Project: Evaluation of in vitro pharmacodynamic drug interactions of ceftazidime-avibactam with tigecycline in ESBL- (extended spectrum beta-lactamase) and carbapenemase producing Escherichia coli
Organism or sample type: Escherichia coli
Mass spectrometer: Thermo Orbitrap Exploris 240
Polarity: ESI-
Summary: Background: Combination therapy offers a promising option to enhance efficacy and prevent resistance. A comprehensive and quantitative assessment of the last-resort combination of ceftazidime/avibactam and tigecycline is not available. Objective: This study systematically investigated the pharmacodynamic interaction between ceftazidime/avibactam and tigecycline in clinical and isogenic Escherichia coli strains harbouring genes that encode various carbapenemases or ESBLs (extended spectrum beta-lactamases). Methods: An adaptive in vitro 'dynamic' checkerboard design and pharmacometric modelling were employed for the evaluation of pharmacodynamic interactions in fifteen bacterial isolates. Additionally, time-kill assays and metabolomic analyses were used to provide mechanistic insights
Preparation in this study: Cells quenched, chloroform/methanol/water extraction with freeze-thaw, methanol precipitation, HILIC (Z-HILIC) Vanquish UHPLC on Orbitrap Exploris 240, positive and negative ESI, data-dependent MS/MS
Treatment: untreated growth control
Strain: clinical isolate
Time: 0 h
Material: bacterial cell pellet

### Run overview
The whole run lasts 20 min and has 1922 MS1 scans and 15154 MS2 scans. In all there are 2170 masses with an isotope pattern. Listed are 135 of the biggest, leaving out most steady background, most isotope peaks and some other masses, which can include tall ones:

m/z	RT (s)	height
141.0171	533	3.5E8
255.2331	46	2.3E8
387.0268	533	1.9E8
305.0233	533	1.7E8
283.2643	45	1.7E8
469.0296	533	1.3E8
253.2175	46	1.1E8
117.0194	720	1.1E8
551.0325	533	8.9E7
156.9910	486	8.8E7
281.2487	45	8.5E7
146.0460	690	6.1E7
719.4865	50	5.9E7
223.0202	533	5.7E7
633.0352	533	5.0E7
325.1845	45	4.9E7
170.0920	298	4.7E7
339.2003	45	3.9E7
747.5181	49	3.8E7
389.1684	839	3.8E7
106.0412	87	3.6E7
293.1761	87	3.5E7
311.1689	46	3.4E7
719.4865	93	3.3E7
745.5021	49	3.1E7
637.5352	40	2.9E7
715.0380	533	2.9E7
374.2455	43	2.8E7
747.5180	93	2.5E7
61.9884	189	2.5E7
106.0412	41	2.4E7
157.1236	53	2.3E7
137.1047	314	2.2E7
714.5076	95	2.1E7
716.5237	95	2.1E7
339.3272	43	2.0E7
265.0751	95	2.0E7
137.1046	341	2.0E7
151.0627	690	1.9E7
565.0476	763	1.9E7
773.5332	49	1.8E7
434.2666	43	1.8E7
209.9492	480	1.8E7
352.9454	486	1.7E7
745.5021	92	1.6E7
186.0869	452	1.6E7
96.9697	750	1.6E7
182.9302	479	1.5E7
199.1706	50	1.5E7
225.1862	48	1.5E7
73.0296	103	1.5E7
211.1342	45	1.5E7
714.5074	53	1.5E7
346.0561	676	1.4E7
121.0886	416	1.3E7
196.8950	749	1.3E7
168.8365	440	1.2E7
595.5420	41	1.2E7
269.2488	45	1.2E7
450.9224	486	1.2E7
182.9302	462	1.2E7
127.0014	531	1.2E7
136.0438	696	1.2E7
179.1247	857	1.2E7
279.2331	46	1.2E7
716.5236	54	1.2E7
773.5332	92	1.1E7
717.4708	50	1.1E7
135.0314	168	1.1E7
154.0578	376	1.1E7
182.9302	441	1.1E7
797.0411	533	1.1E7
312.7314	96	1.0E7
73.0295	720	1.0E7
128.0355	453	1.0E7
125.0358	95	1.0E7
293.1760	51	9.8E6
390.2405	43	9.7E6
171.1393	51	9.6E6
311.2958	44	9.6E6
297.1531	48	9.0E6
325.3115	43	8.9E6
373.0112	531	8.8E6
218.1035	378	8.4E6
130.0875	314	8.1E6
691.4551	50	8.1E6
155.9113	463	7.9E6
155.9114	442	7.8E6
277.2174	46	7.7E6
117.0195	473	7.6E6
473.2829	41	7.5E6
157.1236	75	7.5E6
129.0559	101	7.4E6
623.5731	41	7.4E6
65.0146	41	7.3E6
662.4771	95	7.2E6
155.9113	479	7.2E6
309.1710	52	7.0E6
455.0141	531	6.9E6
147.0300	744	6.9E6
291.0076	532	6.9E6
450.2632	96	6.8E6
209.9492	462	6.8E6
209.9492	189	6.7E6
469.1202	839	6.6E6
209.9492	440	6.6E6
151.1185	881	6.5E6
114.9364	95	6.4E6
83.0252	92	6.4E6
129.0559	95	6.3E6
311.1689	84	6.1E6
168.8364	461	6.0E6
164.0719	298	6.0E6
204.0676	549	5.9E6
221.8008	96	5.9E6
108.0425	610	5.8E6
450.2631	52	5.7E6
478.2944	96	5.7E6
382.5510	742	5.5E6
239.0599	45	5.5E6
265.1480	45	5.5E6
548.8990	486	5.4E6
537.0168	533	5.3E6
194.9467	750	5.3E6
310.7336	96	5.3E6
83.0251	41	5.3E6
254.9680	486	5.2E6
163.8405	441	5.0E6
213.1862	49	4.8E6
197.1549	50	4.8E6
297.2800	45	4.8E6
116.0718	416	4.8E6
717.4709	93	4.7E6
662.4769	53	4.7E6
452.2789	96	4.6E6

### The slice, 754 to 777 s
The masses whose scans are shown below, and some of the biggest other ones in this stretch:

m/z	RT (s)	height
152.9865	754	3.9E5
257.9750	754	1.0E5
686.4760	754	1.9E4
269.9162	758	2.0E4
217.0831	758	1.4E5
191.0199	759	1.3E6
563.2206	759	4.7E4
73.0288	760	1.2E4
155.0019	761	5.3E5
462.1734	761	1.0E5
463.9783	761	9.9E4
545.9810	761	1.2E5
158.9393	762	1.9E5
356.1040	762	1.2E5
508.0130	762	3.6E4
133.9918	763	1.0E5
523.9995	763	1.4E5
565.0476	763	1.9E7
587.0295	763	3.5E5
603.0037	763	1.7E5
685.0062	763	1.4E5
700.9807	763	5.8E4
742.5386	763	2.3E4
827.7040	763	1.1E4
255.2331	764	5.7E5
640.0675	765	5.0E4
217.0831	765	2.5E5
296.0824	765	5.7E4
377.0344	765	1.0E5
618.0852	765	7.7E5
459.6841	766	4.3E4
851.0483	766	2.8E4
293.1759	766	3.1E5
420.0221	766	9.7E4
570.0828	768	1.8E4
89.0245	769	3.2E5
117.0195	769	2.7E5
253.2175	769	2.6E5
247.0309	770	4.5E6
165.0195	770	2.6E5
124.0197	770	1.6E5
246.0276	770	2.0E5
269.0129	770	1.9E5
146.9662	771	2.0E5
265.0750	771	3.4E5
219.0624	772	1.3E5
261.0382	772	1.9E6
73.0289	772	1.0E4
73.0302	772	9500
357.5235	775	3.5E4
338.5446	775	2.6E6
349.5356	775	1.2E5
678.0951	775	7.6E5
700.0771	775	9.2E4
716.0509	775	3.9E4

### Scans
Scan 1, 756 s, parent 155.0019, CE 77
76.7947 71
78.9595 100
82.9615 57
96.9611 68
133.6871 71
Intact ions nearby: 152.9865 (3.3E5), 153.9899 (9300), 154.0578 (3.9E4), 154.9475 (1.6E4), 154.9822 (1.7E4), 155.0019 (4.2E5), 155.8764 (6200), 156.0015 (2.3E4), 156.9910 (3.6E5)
Tentative composition C3H7O5S-. This scan alone may not settle the call. Much of the strong signal is not assigned to this ion.

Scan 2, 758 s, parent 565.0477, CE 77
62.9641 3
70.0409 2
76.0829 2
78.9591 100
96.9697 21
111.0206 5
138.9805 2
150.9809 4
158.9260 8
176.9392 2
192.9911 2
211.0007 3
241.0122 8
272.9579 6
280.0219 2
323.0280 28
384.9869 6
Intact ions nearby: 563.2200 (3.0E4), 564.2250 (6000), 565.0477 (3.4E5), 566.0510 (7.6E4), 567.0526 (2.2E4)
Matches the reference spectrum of Uridine diphosphate glucose. Formula C15H24N2O17P2, ion [M-H]-, structure O=c1ccn(C2OC(COP(=O)(O)OP(=O)(O)OC3OC(CO)C(O)C(O)C3O)C(O)C2O)c(=O)[nH]1. Isomers are not excluded. Compound class: Nucleosides, nucleotides, and analogues / Pyrimidine nucleotides.
Assigned peaks: 78.9591: O3P-; 96.9697: H2O4P-; 111.0206: C4H3N2O2-; 138.9805: C2H4O5P-; 150.9809: C3H4O5P-; 192.9911: C5H6O6P-; 241.0122: C6H10O8P-; 323.0280: C9H12N2O9P-

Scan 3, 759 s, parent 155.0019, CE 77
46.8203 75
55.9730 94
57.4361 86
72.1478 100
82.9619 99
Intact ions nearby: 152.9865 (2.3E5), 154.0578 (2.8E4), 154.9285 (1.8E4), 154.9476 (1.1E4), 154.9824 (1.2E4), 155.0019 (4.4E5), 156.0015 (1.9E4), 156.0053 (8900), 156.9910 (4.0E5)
Tentative composition C3H7O5S-. This scan alone may not settle the call. Much of the strong signal is not assigned to this ion.

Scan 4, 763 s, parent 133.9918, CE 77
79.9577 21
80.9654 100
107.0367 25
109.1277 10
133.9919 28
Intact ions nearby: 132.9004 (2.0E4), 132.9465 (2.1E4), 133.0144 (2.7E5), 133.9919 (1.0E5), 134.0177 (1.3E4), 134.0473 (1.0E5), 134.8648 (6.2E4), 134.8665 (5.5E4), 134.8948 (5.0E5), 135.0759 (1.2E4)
[M-H]- of C3H5NO3S, probably 2-cyanoethanesulfonic acid, N#CCCS(=O)(=O)O. (p = 0.77) Class: Organic sulfonic acids and derivatives. The spectrum may be mixed.
Structure candidates for C3H5NO3S [M-H]-, most likely first: 2-cyanoethanesulfonic acid, N#CCCS(=O)(=O)O: 77%; other: 23%
Assigned peaks: 80.9654: HO3S- (loss of C3H3N); 133.9919: C3H4NO3S- (precursor)

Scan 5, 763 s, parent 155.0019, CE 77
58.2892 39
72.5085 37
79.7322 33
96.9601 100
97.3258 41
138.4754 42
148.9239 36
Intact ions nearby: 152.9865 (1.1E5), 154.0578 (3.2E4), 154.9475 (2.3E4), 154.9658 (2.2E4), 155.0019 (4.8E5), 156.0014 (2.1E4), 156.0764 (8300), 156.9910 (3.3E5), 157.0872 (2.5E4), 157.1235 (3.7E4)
C3H7O5S-; most likely C3H8O5S as [M-H]-. No structure assigned. Much of the strong signal is not assigned to this ion.

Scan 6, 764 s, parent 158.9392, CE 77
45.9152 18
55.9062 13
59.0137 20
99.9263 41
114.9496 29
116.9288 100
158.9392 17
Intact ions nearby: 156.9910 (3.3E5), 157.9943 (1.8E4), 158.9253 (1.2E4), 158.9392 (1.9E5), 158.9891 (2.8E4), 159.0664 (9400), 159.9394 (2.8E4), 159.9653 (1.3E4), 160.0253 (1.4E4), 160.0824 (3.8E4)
Reads as metal adduct ion. (p = 0.82)

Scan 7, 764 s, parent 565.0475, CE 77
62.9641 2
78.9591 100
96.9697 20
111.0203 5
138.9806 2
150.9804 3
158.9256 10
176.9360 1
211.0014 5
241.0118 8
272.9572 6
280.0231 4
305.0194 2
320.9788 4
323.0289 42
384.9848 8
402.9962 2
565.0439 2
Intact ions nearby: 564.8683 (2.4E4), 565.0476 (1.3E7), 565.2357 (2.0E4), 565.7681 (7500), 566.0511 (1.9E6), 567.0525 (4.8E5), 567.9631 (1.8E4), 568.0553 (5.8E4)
C15H24N2O17P2, seen as [M-H]-. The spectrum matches Uridine diphosphate glucose, O=c1ccn(C2OC(COP(=O)(O)OP(=O)(O)OC3OC(CO)C(O)C(O)C3O)C(O)C2O)c(=O)[nH]1 (MSI level 2). Regioisomers cannot be ruled out by MS2. (Nucleosides, nucleotides, and analogues / Pyrimidine nucleotides).
Assigned peaks: 78.9591: O3P-; 96.9697: H2O4P-; 111.0203: C4H3N2O2-; 138.9806: C2H4O5P-; 150.9804: C3H4O5P-; 211.0014: C5H8O7P-; 241.0118: C6H10O8P-; 272.9572: C5H7O9P2-; 280.0231: C8H11NO8P-; 305.0194: C7H15O9P2-; 320.9788: C6H11O11P2-; 323.0289: C9H12N2O9P-; 384.9848: C9H11N2O11P2-; 402.9962: C9H13N2O12P2-; 565.0439: C15H23N2O17P2- (precursor)

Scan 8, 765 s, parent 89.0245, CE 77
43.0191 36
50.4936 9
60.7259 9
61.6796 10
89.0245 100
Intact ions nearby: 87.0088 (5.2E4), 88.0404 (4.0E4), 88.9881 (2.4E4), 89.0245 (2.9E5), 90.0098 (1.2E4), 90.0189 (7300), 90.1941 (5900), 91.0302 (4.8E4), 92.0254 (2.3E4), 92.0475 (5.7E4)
Composition C3H5O3-; not identified further. This scan alone may not settle the call. (p = 0.98).
Assigned peaks: 43.0191: C2H3O- (loss of CH2O2); 89.0245: C3H5O3- (precursor)

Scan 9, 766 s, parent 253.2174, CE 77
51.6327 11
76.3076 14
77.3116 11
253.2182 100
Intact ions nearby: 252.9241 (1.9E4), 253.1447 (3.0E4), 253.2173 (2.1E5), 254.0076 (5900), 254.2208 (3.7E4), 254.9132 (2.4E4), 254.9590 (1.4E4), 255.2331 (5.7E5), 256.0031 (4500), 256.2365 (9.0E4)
Composition C16H29O2-; not identified further. This scan alone may not settle the call.

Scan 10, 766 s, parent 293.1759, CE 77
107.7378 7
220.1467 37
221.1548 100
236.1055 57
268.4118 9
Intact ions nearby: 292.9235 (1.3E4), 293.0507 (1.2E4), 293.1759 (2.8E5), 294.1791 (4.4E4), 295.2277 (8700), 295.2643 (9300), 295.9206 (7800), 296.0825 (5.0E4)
C17H25O4-; most likely C17H26O4 as [M-H]-. No structure assigned. (p = 0.98).
Structure candidates for C17H26O4 [M-H]-, most likely first: CC(C)(C)C1=CC(O)(CCC(=O)O)C=C(C(C)(C)C)C1=O: 37%; CCOC(=O)C1=CC(O)(C(C)(C)C)C(=O)C(C(C)(C)C)=C1: 4%; (3,5-ditert-butyl-4-hydroxyphenyl) 3-hydroxypropanoate, CC(C)(C)c1cc(OC(=O)CCO)cc(C(C)(C)C)c1O: 4%; other: 55%
Assigned peaks: 220.1467: C14H20O2-•; 221.1548: C14H21O2- (loss of C3H4O2); 236.1055: C13H16O4-•

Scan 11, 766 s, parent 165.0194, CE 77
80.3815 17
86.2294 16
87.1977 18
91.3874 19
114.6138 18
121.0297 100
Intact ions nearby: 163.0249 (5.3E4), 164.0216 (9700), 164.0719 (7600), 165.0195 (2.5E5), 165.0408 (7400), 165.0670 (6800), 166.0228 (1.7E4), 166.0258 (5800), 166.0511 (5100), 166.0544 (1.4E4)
C8H5O4-; most likely C8H6O4 as [M-H]-. No structure assigned. This scan alone may not settle the call. (p = 0.88).
Assigned peaks: 121.0297: C7H5O2- (loss of CO2)

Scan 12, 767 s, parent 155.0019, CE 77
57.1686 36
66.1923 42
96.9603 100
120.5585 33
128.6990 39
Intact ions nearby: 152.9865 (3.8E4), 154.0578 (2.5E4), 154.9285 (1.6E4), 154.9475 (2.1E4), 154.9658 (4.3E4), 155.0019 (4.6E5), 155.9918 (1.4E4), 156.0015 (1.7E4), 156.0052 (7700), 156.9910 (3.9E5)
Composition C3H7O5S-; not identified further. This scan alone may not settle the call.

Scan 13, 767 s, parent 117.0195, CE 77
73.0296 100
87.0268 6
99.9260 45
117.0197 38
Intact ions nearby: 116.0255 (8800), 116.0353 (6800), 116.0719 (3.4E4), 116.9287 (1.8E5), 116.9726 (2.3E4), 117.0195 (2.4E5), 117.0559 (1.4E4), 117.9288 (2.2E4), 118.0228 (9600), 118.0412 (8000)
Composition C4H5O4-; not identified further. (p = 1.00).
Assigned peaks: 73.0296: C3H5O2- (loss of CO2); 117.0197: C4H5O4- (precursor)

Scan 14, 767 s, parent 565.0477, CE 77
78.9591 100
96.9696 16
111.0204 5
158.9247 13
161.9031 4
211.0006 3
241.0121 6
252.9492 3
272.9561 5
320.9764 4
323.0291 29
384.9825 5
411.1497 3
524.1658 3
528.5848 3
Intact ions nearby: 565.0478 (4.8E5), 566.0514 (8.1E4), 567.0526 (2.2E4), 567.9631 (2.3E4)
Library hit: Uridine diphosphate glucose; C15H24N2O17P2; [M-H]-; O=c1ccn(C2OC(COP(=O)(O)OP(=O)(O)OC3OC(CO)C(O)C(O)C3O)C(O)C2O)c(=O)[nH]1. Stereochemistry is not determined. Belongs to Nucleosides, nucleotides, and analogues / Pyrimidine nucleotides.
Assigned peaks: 78.9591: O3P-; 96.9696: H2O4P-; 111.0204: C4H3N2O2-; 241.0121: C6H10O8P-; 320.9764: C8H6N2O10P-; 323.0291: C9H12N2O9P-; 384.9825: C10H10O14P-

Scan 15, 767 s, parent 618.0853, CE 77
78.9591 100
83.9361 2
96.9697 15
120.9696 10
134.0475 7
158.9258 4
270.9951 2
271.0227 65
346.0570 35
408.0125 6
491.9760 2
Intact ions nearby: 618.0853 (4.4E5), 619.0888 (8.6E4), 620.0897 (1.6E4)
Composition C17H26N5O16P2-; not identified further. (p = 1.00). Class: Purine nucleotides.
Assigned peaks: 78.9591: O3P-; 96.9697: H2O4P-; 120.9696: C2H2O4P-; 134.0475: C5H4N5-; 271.0227: C7H12O9P-

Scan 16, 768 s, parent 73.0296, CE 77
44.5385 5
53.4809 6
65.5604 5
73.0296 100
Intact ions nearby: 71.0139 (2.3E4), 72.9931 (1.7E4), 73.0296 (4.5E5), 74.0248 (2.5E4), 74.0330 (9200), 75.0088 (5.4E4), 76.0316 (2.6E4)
Composition C3H5O2-; not identified further. This scan alone may not settle the call.

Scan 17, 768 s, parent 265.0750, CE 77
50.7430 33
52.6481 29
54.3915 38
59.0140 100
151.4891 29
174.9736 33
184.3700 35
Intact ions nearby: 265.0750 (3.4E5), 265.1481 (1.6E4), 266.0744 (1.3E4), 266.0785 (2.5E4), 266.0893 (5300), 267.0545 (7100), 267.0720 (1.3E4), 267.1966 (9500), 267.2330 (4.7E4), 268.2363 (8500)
Tentative composition C10H17O6S-. This scan alone may not settle the call. Much of the strong signal is not assigned to this ion.

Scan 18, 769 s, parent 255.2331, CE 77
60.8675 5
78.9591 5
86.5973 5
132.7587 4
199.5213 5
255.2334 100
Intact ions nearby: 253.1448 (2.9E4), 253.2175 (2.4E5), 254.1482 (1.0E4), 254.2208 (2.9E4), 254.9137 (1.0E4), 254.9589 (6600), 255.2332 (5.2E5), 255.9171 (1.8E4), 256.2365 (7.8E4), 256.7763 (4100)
Composition C16H31O2-; not identified further. This scan alone may not settle the call.

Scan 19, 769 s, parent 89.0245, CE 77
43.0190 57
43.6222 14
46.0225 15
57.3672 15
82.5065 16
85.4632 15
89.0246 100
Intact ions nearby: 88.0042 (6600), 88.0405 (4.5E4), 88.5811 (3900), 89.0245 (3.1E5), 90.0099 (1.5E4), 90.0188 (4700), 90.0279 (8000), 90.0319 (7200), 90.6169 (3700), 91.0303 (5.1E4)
Composition C3H5O3-; not identified further. This scan alone may not settle the call.

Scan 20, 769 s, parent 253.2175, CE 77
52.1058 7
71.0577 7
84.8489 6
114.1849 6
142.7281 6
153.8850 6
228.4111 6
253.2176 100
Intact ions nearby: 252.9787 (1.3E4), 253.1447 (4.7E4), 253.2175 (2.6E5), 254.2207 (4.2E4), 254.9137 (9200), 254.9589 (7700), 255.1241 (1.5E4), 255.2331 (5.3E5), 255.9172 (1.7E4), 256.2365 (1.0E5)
Composition C16H29O2-; not identified further. This scan alone may not settle the call.

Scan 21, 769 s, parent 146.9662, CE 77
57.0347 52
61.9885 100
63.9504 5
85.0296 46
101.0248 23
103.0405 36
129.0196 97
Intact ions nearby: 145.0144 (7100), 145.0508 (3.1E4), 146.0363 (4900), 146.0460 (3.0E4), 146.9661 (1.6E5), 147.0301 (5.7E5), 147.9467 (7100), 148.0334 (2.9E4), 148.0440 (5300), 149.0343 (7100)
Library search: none. No confident formula. The spectrum may be mixed.

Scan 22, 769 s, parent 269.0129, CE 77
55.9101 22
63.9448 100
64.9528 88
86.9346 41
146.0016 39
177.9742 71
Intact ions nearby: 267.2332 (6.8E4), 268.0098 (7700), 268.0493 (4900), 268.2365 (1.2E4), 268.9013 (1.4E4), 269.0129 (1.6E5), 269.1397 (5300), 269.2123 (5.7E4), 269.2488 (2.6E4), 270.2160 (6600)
Reads as inorganic or metal-containing ion. (p = 0.80)

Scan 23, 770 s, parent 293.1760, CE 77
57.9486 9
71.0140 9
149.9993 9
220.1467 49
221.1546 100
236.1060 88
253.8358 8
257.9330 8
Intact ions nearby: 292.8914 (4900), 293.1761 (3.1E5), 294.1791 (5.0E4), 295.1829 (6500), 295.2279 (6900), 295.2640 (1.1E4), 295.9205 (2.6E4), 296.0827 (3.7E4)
Composition C17H25O4-; not identified further. (p = 1.00).
Assigned peaks: 71.0140: C3H3O2-; 220.1467: C14H20O2-•; 221.1546: C14H21O2- (loss of C3H4O2); 236.1060: C13H16O4-•

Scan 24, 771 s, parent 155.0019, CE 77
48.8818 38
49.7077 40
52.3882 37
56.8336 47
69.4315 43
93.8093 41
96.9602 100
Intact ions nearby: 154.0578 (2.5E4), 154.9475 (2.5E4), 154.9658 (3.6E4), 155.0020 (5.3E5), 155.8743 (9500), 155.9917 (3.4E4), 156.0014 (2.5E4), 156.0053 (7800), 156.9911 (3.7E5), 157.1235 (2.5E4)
Composition C3H7O5S-; not identified further. This scan alone may not settle the call. Much of the strong signal is not assigned to this ion.

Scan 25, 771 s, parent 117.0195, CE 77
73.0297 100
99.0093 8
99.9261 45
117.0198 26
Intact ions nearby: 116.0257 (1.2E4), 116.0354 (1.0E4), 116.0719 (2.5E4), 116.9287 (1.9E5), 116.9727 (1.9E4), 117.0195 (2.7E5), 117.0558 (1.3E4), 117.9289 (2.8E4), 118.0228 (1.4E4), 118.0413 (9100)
Composition C4H5O4-; not identified further. (p = 1.00).
Assigned peaks: 73.0297: C3H5O2- (loss of CO2); 99.0093: C4H3O3- (loss of H2O); 117.0198: C4H5O4- (precursor)

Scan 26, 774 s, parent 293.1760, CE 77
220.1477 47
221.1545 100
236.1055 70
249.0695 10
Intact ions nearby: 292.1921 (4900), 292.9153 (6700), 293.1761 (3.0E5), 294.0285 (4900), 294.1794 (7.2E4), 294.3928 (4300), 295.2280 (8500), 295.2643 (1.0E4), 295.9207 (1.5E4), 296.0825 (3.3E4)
C17H25O4-; most likely C17H26O4 as [M-H]-. No structure assigned. (p = 0.97).
Structure candidates for C17H26O4 [M-H]-, most likely first: CC(C)(C)C1=CC(O)(CCC(=O)O)C=C(C(C)(C)C)C1=O: 36%; CCOC(=O)C1=CC(O)(C(C)(C)C)C(=O)C(C(C)(C)C)=C1: 4%; (3,5-ditert-butyl-4-hydroxyphenyl) 3-hydroxypropanoate, CC(C)(C)c1cc(OC(=O)CCO)cc(C(C)(C)C)c1O: 4%; other: 56%
Assigned peaks: 220.1477: C14H20O2-•; 221.1545: C14H21O2- (loss of C3H4O2); 236.1055: C13H16O4-•

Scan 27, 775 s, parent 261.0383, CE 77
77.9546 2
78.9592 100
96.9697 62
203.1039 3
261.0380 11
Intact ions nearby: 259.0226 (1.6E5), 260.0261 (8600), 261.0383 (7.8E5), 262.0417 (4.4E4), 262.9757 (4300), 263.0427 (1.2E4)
C6H14O9P-; most likely C6H15O9P as [M-H]-. No structure assigned. (p = 0.93).
Structure candidates for C6H15O9P [M-H]-, most likely first: Sorbitol-6-phosphate, O=P(O)(O)OCC(O)C(O)C(O)C(O)CO: 22%; other: 78%
Assigned peaks: 78.9592: O3P-; 96.9697: H2O4P-; 261.0380: C6H14O9P- (precursor)

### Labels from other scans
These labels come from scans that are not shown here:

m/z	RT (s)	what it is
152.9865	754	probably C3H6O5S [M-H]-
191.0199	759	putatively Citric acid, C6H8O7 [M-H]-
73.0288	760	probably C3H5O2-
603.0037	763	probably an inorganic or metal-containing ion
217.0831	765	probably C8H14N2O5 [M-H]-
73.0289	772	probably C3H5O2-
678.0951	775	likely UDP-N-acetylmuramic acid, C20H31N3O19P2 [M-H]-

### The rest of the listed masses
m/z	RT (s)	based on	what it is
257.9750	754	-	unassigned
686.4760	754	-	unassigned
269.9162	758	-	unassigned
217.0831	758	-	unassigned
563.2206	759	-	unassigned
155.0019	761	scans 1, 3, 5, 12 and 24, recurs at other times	probably C3H8O5S [M-H]- (the spectrum may be mixed) (perhaps background, or a peak's tail)
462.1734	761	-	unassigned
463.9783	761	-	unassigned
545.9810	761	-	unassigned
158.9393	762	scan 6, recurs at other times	probably a metal adduct ion (perhaps background, or a peak's tail)
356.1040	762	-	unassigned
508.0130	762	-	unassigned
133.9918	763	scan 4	likely 2-cyanoethanesulfonic acid, C3H5NO3S [M-H]- (the spectrum may be mixed)
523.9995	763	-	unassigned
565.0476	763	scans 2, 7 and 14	putatively Uridine diphosphate glucose or an isomer, C15H24N2O17P2 [M-H]-
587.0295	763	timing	probably [M+Na-2H]- of the molecule that gives 565.0476 (putatively Uridine diphosphate glucose or an isomer)
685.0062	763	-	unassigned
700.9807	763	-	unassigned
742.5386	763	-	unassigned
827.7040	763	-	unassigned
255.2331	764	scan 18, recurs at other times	probably C16H31O2- (perhaps background, or a peak's tail)
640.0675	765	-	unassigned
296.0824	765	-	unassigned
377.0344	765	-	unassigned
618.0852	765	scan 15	C17H26N5O16P2-
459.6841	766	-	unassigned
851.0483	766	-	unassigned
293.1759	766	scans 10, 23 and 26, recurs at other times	probably C17H26O4 [M-H]- (perhaps background, or a peak's tail)
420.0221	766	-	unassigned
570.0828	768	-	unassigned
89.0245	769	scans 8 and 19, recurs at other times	probably C3H5O3- (perhaps background, or a peak's tail)
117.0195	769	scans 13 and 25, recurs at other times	C4H5O4- (perhaps background, or a peak's tail)
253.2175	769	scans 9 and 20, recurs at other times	probably C16H29O2- (perhaps background, or a peak's tail)
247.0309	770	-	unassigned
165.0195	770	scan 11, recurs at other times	probably C8H6O4 [M-H]- (perhaps background, or a peak's tail)
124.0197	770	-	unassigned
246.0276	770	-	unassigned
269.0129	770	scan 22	probably an inorganic or metal-containing ion
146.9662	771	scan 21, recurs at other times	unassigned (perhaps background, or a peak's tail)
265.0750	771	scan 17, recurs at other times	tentatively C10H17O6S- (the spectrum may be mixed) (perhaps background, or a peak's tail)
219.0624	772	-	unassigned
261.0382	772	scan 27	probably C6H15O9P [M-H]-
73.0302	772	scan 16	probably C3H5O2-
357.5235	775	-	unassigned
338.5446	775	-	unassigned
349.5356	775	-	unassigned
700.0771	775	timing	probably [M+Na-2H]- of the molecule that gives 678.0951 (likely UDP-N-acetylmuramic acid)
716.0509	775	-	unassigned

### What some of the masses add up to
- At 763 s, 2 masses probably come from one molecule, putatively Uridine diphosphate glucose or an isomer (C15H24N2O17P2): 565.0476 [M-H]- and 587.0295 [M+Na-2H]-.
- At 775 s, 2 masses probably come from one molecule, likely UDP-N-acetylmuramic acid (C20H31N3O19P2): 678.0951 [M-H]- and 700.0771 [M+Na-2H]-.